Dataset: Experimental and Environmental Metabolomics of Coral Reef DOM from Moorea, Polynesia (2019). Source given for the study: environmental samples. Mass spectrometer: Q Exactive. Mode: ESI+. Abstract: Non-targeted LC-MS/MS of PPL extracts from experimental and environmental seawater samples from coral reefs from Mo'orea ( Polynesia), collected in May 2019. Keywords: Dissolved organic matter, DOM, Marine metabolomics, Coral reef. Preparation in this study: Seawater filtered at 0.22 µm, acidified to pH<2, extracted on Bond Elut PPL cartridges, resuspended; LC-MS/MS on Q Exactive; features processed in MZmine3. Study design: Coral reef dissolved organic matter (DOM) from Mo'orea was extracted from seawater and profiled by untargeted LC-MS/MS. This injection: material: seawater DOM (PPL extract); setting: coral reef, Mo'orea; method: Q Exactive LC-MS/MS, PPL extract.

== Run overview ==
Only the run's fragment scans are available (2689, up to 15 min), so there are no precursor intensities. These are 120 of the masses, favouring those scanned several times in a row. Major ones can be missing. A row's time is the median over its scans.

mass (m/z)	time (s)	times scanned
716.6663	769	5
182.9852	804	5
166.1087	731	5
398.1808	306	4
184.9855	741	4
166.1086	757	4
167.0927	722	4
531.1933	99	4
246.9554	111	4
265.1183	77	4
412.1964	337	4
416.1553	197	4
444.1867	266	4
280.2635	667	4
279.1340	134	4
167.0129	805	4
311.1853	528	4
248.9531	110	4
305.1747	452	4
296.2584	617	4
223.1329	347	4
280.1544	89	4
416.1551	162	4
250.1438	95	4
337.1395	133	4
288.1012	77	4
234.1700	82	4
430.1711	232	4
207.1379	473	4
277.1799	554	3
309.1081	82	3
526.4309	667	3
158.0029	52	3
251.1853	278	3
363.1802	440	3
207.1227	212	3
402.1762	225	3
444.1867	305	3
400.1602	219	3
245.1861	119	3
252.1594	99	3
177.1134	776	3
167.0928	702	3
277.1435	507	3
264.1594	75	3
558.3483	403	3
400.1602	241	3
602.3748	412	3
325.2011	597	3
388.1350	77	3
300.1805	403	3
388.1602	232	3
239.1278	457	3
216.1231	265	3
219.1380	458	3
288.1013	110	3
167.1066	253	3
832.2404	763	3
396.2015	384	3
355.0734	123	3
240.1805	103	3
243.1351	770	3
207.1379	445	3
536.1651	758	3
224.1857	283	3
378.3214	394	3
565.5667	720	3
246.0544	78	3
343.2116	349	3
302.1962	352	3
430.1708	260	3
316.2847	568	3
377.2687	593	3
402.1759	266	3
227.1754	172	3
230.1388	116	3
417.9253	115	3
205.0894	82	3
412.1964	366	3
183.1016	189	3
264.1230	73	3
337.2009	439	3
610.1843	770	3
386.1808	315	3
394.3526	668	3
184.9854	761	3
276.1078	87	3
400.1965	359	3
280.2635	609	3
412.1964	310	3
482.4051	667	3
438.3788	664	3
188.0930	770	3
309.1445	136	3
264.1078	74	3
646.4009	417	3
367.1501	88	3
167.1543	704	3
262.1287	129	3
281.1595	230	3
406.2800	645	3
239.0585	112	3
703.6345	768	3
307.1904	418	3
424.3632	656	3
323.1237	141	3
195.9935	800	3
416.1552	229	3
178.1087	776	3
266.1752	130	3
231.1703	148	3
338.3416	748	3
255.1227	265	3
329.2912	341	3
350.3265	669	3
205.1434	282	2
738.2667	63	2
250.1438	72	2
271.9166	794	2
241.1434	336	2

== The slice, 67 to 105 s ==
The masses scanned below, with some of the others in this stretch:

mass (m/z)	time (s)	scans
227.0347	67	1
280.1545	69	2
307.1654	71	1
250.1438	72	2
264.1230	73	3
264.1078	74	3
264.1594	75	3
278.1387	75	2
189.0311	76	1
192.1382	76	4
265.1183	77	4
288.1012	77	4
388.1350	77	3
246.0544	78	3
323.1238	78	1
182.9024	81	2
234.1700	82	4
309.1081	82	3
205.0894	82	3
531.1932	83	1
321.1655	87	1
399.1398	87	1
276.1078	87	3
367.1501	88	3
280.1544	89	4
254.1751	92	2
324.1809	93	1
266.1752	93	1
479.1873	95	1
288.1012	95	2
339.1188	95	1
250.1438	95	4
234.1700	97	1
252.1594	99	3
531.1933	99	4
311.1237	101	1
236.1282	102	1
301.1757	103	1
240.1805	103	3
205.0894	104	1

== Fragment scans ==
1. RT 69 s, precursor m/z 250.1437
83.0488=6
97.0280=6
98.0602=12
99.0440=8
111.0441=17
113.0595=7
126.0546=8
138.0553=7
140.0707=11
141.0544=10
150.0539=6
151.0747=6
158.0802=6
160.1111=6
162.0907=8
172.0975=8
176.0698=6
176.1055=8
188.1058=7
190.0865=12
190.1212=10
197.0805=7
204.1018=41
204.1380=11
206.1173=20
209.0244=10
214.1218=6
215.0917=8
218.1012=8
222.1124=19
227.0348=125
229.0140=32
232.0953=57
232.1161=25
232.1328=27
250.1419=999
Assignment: Neutral losses: H2O to 232.1328, C2H4 to 222.1124, C2H6O to 204.1018. Low-mass fragments fit 141.0544 C7H9O3+, 140.0707 C7H10NO2+, 138.0553 C7H8NO2+, 126.0546 C6H8NO2+, 113.0595 C6H9O2+, 111.0441 C6H7O2+, 99.0440 C5H7O2+, 98.0602 C5H8NO+, 83.0488 C5H7O+.

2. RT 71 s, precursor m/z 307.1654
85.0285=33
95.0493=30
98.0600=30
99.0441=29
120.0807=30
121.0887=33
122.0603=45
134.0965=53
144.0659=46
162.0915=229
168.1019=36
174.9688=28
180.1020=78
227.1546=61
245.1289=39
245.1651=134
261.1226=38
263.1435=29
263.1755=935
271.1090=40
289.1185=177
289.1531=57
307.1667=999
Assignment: Ion formula probably C16H23N2O4+. Another ion of the same compound would help confirm this. Confidence 0.73.
Peak assignments: 307.1667 = precursor; 263.1755 = C15H23N2O2+; 261.1226 = C14H17N2O3+; 245.1651 = C15H21N2O+; 245.1289 = C14H17N2O2+; 227.1546 = C15H19N2+; 180.1020 = C10H14NO2+; 162.0915 = C10H12NO+; 144.0659 = C6H10NO3+; 134.0965 = C9H12N+; 122.0603 = C7H8NO+

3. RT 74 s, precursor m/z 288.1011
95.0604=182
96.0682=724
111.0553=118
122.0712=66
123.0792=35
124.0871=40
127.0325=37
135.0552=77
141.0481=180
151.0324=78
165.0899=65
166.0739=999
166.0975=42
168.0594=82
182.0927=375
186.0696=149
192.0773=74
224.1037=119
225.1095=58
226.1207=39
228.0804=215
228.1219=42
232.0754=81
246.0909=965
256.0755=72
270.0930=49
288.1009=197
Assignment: Likely formula C11H17N3O4S ([M+H]+, ion C11H18N3O4S+). Confidence 0.88. Likely class: Carboxylic acids and derivatives.
Peak assignments: 288.1009 = precursor; 256.0755 = C10H14N3O3S+; 246.0909 = C9H16N3O3S+; 232.0754 = C8H14N3O3S+; 228.0804 = C9H14N3O2S+; 224.1037 = C10H14N3O3+; 192.0773 = C9H10N3O2+; 186.0696 = C7H12N3OS+; 182.0927 = C8H12N3O2+; 168.0594 = C7H10N3S+; 166.0975 = C8H12N3O+; 166.0739 = C8H10N2O2+•; 151.0324 = C7H7N2S+; 141.0481 = C6H9N2S+; 135.0552 = C7H7N2O+; 124.0871 = C6H10N3+; 122.0712 = C6H8N3+; 111.0553 = C5H7N2O+; 95.0604 = C5H7N2+

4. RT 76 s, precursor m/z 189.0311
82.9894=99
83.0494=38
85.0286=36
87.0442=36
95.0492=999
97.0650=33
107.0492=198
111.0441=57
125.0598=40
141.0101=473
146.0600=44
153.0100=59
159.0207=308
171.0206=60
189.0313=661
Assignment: C7H10O4P+ fits the precursor's mass; [M+H]+ of C7H9O4P. Structure not assigned.
Peak assignments: 189.0313 = precursor; 171.0206 = C7H8O3P+; 159.0207 = C6H8O3P+; 107.0492 = C7H7O+; 95.0492 = C6H7O+; 82.9894 = H4O3P+

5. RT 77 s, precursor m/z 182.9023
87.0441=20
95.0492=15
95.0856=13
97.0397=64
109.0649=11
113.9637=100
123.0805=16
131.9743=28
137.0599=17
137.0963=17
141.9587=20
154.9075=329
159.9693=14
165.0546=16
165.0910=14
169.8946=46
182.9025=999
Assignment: Reads as inorganic or metal-containing ion. Confidence 0.80.

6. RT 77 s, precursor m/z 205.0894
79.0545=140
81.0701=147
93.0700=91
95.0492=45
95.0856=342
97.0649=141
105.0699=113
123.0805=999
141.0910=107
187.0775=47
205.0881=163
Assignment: Ion formula probably C9H17O3S+. Confidence 0.80.
Peak assignments: 205.0881 = precursor; 141.0910 = C8H13O2+; 123.0805 = C8H11O+; 105.0699 = C8H9+; 97.0649 = C6H9O+; 95.0856 = C7H11+; 95.0492 = C6H7O+; 93.0700 = C7H9+; 81.0701 = C6H9+; 79.0545 = C6H7+

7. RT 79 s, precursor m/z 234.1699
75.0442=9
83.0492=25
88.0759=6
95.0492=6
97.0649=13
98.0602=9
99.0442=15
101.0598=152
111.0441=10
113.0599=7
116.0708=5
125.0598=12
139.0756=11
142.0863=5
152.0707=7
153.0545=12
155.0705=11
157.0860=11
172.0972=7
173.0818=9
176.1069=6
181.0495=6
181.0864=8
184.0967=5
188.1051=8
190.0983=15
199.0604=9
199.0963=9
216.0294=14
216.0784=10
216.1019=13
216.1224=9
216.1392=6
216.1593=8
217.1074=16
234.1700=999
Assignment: Ion formula C11H24NO4+; adduct and structure open. A better scan would help confirm this. Confidence 0.96.
Peak assignments: 234.1700 = precursor; 216.1593 = C11H22NO3+; 172.0972 = C8H14NO3+; 157.0860 = C8H13O3+; 139.0756 = C8H11O2+; 125.0598 = C7H9O2+; 113.0599 = C6H9O2+; 111.0441 = C6H7O2+; 101.0598 = C5H9O2+; 99.0442 = C5H7O2+; 98.0602 = C5H8NO+; 97.0649 = C6H9O+; 88.0759 = C4H10NO+; 83.0492 = C5H7O+; 75.0442 = C3H7O2+

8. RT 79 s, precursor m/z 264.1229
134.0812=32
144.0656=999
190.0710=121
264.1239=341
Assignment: Likely formula C14H17NO4 ([M+H]+, ion C14H18NO4+). Confidence 0.78.
Peak assignments: 264.1239 = precursor; 144.0656 = C6H10NO3+
Ranked candidates for C14H17NO4 [M+H]+: 0.31 2-morpholin-4-yl-4-oxo-4-phenylbutanoic acid, O=C(CC(C(=O)O)N1CCOCC1)c1ccccc1; 0.69 other

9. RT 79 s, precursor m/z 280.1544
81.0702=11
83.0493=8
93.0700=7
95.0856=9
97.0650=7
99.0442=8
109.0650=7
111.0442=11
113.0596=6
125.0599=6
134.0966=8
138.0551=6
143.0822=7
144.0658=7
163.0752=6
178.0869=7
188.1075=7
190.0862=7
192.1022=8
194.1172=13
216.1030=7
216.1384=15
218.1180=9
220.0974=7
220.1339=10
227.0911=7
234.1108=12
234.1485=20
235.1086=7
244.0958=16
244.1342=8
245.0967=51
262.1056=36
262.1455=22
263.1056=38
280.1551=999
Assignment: Ion formula C15H22NO4+; adduct and structure open. A better scan would help confirm this. Confidence 0.96.
Peak assignments: 280.1551 = precursor; 244.1342 = C15H18NO2+; 234.1485 = C14H20NO2+; 220.1339 = C13H18NO2+; 220.0974 = C12H14NO3+; 218.1180 = C13H16NO2+; 216.1384 = C14H18NO+; 216.1030 = C13H14NO2+; 194.1172 = C11H16NO2+; 192.1022 = C11H14NO2+; 190.0862 = C11H12NO2+; 188.1075 = C12H14NO+; 178.0869 = C10H12NO2+; 163.0752 = C10H11O2+; 144.0658 = C6H10NO3+; 138.0551 = C7H8NO2+; 134.0966 = C9H12N+; 125.0599 = C7H9O2+; 113.0596 = C6H9O2+; 111.0442 = C6H7O2+; 109.0650 = C7H9O+; 99.0442 = C5H7O2+; 97.0650 = C6H9O+; 95.0856 = C7H11+; 93.0700 = C7H9+; 83.0493 = C5H7O+; 81.0702 = C6H9+

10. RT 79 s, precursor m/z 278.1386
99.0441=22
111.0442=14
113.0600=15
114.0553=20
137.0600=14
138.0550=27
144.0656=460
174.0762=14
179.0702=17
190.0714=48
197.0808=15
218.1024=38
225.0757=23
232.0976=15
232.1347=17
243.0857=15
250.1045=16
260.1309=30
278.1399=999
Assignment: Ion formula probably C15H20NO4+. Confidence 0.84.
Peak assignments: 278.1399 = precursor; 144.0656 = C6H10NO3+; 138.0550 = C7H8NO2+; 114.0553 = C5H8NO2+; 99.0441 = C5H7O2+

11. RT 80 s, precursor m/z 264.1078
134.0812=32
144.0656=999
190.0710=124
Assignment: Ion formula probably C10H18NO7+. Confidence 0.81.
Peak assignments: 190.0710 = C7H12NO5+; 144.0656 = C6H10NO3+

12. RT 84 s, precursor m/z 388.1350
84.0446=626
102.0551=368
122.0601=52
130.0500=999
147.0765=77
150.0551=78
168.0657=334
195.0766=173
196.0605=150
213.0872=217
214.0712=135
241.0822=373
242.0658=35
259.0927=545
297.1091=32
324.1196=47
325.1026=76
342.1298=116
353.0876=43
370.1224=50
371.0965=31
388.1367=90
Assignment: Ion formula C15H22N3O9+; adduct and structure open. Confidence 0.93.
Peak assignments: 388.1367 = precursor; 342.1298 = C14H20N3O7+; 325.1026 = C14H17N2O7+; 324.1196 = C14H18N3O6+; 259.0927 = C10H15N2O6+; 241.0822 = C10H13N2O5+; 214.0712 = C9H12NO5+; 213.0872 = C9H13N2O4+; 196.0605 = C9H10NO4+; 195.0766 = C9H11N2O3+; 168.0657 = C8H10NO3+; 150.0551 = C8H8NO2+; 147.0765 = C5H11N2O3+; 130.0500 = C5H8NO3+; 122.0601 = C7H8NO+; 102.0551 = C4H8NO2+; 84.0446 = C4H6NO+

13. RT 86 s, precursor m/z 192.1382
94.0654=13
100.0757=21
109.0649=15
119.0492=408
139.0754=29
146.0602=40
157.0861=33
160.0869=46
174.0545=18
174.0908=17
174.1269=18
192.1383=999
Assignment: Ion formula C12H18NO+; adduct and structure open. A better scan would help confirm this. Confidence 0.98.
Peak assignments: 192.1383 = precursor; 174.1269 = C12H16N+; 119.0492 = C8H7O+; 100.0757 = C5H10NO+

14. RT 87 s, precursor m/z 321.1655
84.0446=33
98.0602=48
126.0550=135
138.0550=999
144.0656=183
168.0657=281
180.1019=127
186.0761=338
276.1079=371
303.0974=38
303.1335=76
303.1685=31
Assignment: Ion formula C13H25N2O7+; adduct and structure open. Confidence 1.00.
Peak assignments: 276.1079 = C11H18NO7+; 186.0761 = C8H12NO4+; 180.1019 = C10H14NO2+; 168.0657 = C8H10NO3+; 144.0656 = C6H10NO3+; 138.0550 = C7H8NO2+; 126.0550 = C6H8NO2+; 98.0602 = C5H8NO+

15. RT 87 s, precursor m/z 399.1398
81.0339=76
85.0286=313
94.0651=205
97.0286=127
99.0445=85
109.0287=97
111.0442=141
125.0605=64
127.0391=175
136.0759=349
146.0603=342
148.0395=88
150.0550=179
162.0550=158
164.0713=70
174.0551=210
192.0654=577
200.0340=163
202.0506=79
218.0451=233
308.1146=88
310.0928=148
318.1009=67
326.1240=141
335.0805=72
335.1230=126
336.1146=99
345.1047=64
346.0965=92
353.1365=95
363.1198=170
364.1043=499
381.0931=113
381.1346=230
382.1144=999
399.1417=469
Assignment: Likely formula C17H22N2O9 ([M+H]+, ion C17H23N2O9+). Confidence 0.97. Likely class: Organooxygen compounds.
Peak assignments: 399.1417 = precursor; 382.1144 = C17H20NO9+; 363.1198 = C17H19N2O7+; 335.1230 = C16H19N2O6+; 326.1240 = C15H20NO7+; 310.0928 = C14H16NO7+; 218.0451 = C11H8NO4+; 202.0506 = C11H8NO3+; 200.0340 = C11H6NO3+; 192.0654 = C10H10NO3+; 174.0551 = C10H8NO2+; 164.0713 = C9H10NO2+; 162.0550 = C9H8NO2+; 150.0550 = C8H8NO2+; 148.0395 = C8H6NO2+; 146.0603 = C9H8NO+; 136.0759 = C8H10NO+; 127.0391 = C6H7O3+; 125.0605 = C7H9O2+; 111.0442 = C6H7O2+; 109.0287 = C6H5O2+; 99.0445 = C5H7O2+; 97.0286 = C5H5O2+; 94.0651 = C6H8N+; 85.0286 = C4H5O2+; 81.0339 = C5H5O+

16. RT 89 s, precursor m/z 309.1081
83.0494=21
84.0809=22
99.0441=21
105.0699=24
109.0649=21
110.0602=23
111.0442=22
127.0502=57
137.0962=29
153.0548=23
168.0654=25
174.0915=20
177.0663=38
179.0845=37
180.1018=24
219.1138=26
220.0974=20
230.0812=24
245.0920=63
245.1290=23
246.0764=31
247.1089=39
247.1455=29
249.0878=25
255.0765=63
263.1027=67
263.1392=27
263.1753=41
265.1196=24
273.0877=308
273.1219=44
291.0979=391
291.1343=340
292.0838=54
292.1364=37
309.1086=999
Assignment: Likely formula C14H16N2O6 ([M+H]+, ion C14H17N2O6+). Confidence 0.85.
Peak assignments: 309.1086 = precursor; 291.0979 = C14H15N2O5+; 273.0877 = C14H13N2O4+; 263.1027 = C13H15N2O4+; 255.0765 = C14H11N2O3+; 249.0878 = C12H13N2O4+; 246.0764 = C13H12NO4+; 245.0920 = C13H13N2O3+; 230.0812 = C13H12NO3+; 220.0974 = C12H14NO3+; 219.1138 = C12H15N2O2+; 180.1018 = C10H14NO2+; 177.0663 = C9H9N2O2+; 174.0915 = C11H12NO+; 168.0654 = C8H10NO3+; 153.0548 = C8H9O3+; 137.0962 = C9H13O+; 127.0502 = C5H7N2O2+; 111.0442 = C6H7O2+; 110.0602 = C6H8NO+; 109.0649 = C7H9O+; 105.0699 = C8H9+; 99.0441 = C5H7O2+; 84.0809 = C5H10N+; 83.0494 = C5H7O+

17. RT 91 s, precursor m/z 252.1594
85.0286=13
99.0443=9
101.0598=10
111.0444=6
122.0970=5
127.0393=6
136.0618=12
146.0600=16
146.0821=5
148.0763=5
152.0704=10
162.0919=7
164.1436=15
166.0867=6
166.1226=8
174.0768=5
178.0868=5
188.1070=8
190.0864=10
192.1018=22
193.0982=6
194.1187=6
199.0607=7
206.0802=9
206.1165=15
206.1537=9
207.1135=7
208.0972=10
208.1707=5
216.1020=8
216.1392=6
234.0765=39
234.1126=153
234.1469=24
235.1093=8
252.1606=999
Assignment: Ion formula probably C14H22NO3+.

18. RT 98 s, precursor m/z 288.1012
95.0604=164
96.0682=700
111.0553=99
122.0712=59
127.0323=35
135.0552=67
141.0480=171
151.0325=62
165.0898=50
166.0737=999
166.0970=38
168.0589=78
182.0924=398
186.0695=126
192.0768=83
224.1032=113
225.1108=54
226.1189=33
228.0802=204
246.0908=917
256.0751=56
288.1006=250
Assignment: Likely formula C11H17N3O4S ([M+H]+, ion C11H18N3O4S+). Confidence 0.88. Likely class: Carboxylic acids and derivatives.
Peak assignments: 288.1006 = precursor; 256.0751 = C10H14N3O3S+; 246.0908 = C9H16N3O3S+; 228.0802 = C9H14N3O2S+; 224.1032 = C10H14N3O3+; 192.0768 = C9H10N3O2+; 186.0695 = C7H12N3OS+; 182.0924 = C8H12N3O2+; 168.0589 = C7H10N3S+; 166.0737 = C8H10N2O2+•; 151.0325 = C7H7N2S+; 141.0480 = C6H9N2S+; 135.0552 = C7H7N2O+; 122.0712 = C6H8N3+; 111.0553 = C5H7N2O+; 95.0604 = C5H7N2+

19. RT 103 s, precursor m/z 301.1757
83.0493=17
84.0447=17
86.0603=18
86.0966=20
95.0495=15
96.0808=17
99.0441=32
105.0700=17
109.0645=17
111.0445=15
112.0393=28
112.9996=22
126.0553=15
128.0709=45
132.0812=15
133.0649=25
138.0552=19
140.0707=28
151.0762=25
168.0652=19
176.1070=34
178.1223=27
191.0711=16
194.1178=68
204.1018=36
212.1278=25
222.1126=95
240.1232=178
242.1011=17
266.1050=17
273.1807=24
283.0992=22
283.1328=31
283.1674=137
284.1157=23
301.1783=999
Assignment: Neutral losses: CO to 273.1807. Low-mass fragments fit 168.0652 C8H10NO3+, 140.0707 C7H10NO2+, 138.0552 C7H8NO2+, 128.0709 C6H10NO2+, 126.0553 C6H8NO2+, 112.0393 C5H6NO2+, 111.0445 C6H7O2+, 109.0645 C7H9O+, 105.0700 C8H9+, 99.0441 C5H7O2+, 96.0808 C6H10N+, 95.0495 C6H7O+, 86.0966 C5H12N+, 86.0603 C4H8NO+, 84.0447 C4H6NO+, 83.0493 C5H7O+.

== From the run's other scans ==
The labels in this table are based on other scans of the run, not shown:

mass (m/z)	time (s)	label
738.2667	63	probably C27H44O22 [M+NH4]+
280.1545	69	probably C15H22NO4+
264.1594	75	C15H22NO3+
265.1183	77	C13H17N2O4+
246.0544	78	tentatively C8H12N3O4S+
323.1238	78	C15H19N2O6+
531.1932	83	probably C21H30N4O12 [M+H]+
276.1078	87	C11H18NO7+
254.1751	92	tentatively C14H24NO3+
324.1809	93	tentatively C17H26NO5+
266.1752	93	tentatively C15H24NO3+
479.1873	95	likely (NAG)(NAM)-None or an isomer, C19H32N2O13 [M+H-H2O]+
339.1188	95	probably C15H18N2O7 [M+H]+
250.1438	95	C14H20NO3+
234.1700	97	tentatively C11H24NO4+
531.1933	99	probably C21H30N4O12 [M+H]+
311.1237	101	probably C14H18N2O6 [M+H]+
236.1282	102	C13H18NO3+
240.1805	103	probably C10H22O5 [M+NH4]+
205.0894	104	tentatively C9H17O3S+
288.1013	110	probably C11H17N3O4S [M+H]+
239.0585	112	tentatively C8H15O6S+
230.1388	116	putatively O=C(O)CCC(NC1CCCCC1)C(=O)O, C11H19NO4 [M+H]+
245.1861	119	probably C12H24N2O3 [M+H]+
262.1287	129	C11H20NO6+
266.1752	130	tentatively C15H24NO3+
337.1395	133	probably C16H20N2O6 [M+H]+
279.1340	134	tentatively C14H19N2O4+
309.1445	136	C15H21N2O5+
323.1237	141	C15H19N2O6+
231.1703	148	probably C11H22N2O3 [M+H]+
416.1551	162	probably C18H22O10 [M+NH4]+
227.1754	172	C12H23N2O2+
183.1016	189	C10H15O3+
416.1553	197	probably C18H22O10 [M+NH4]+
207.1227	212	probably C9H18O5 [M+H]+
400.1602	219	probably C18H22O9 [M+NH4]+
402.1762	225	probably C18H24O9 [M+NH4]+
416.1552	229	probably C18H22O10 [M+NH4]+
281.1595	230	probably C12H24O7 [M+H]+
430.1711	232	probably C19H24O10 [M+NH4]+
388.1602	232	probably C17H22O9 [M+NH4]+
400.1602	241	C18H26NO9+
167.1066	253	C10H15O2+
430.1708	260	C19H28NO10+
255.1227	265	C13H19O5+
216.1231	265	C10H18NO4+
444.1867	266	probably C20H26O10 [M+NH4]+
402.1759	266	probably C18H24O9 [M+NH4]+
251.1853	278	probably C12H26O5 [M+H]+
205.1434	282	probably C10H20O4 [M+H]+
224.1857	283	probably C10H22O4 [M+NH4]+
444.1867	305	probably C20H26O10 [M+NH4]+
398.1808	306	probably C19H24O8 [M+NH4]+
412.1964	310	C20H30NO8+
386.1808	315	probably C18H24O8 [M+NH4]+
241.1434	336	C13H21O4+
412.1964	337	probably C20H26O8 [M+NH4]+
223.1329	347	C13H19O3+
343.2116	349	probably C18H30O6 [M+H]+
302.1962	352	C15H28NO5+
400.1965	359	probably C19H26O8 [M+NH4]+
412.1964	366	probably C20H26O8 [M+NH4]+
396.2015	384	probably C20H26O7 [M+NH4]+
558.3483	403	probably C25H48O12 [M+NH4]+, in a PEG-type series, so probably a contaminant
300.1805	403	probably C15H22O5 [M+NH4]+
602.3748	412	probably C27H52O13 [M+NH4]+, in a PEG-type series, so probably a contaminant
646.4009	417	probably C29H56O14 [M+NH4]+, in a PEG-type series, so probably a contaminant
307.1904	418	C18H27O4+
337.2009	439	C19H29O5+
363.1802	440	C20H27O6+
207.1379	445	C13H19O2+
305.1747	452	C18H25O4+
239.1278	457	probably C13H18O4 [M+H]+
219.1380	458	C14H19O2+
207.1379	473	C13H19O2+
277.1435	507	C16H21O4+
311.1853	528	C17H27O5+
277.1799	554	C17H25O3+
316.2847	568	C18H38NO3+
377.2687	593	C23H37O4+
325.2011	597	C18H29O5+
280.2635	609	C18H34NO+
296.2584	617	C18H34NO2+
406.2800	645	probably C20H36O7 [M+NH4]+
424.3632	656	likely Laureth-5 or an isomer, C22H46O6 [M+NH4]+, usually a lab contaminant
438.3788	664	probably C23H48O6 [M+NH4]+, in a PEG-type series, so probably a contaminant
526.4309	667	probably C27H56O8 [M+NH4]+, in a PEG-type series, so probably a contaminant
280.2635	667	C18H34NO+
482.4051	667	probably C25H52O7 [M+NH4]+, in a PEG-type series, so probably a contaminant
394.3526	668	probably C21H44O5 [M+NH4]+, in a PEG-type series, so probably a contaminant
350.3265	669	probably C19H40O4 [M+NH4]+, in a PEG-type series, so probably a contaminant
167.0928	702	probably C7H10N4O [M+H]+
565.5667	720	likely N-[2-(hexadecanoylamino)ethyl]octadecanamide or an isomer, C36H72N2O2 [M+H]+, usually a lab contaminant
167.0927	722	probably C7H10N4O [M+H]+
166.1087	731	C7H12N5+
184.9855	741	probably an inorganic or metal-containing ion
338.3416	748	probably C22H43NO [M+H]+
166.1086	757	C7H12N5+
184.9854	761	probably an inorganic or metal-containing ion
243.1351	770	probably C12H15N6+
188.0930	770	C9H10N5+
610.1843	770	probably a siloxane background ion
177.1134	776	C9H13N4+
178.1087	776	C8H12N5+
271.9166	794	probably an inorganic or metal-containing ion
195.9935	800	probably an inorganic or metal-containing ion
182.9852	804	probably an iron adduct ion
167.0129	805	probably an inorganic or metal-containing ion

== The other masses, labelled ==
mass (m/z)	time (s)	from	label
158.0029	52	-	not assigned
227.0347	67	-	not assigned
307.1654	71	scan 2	tentatively C16H23N2O4+
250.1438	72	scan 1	not assigned
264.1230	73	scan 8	probably C14H17NO4 [M+H]+
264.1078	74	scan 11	tentatively C10H18NO7+
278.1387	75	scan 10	tentatively C15H20NO4+
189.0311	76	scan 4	probably C7H9O4P [M+H]+
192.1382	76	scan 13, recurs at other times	probably C12H18NO+ (perhaps background, or a peak's tail)
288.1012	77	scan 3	probably C11H17N3O4S [M+H]+
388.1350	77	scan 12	C15H22N3O9+
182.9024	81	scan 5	probably an inorganic or metal-containing ion
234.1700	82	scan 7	probably C11H24NO4+
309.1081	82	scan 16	probably C14H16N2O6 [M+H]+
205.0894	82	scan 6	tentatively C9H17O3S+
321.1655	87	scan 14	C13H25N2O7+
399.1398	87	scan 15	probably C17H22N2O9 [M+H]+
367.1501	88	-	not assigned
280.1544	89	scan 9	probably C15H22NO4+
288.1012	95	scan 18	probably C11H17N3O4S [M+H]+
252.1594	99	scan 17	tentatively C14H22NO3+
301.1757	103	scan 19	not assigned
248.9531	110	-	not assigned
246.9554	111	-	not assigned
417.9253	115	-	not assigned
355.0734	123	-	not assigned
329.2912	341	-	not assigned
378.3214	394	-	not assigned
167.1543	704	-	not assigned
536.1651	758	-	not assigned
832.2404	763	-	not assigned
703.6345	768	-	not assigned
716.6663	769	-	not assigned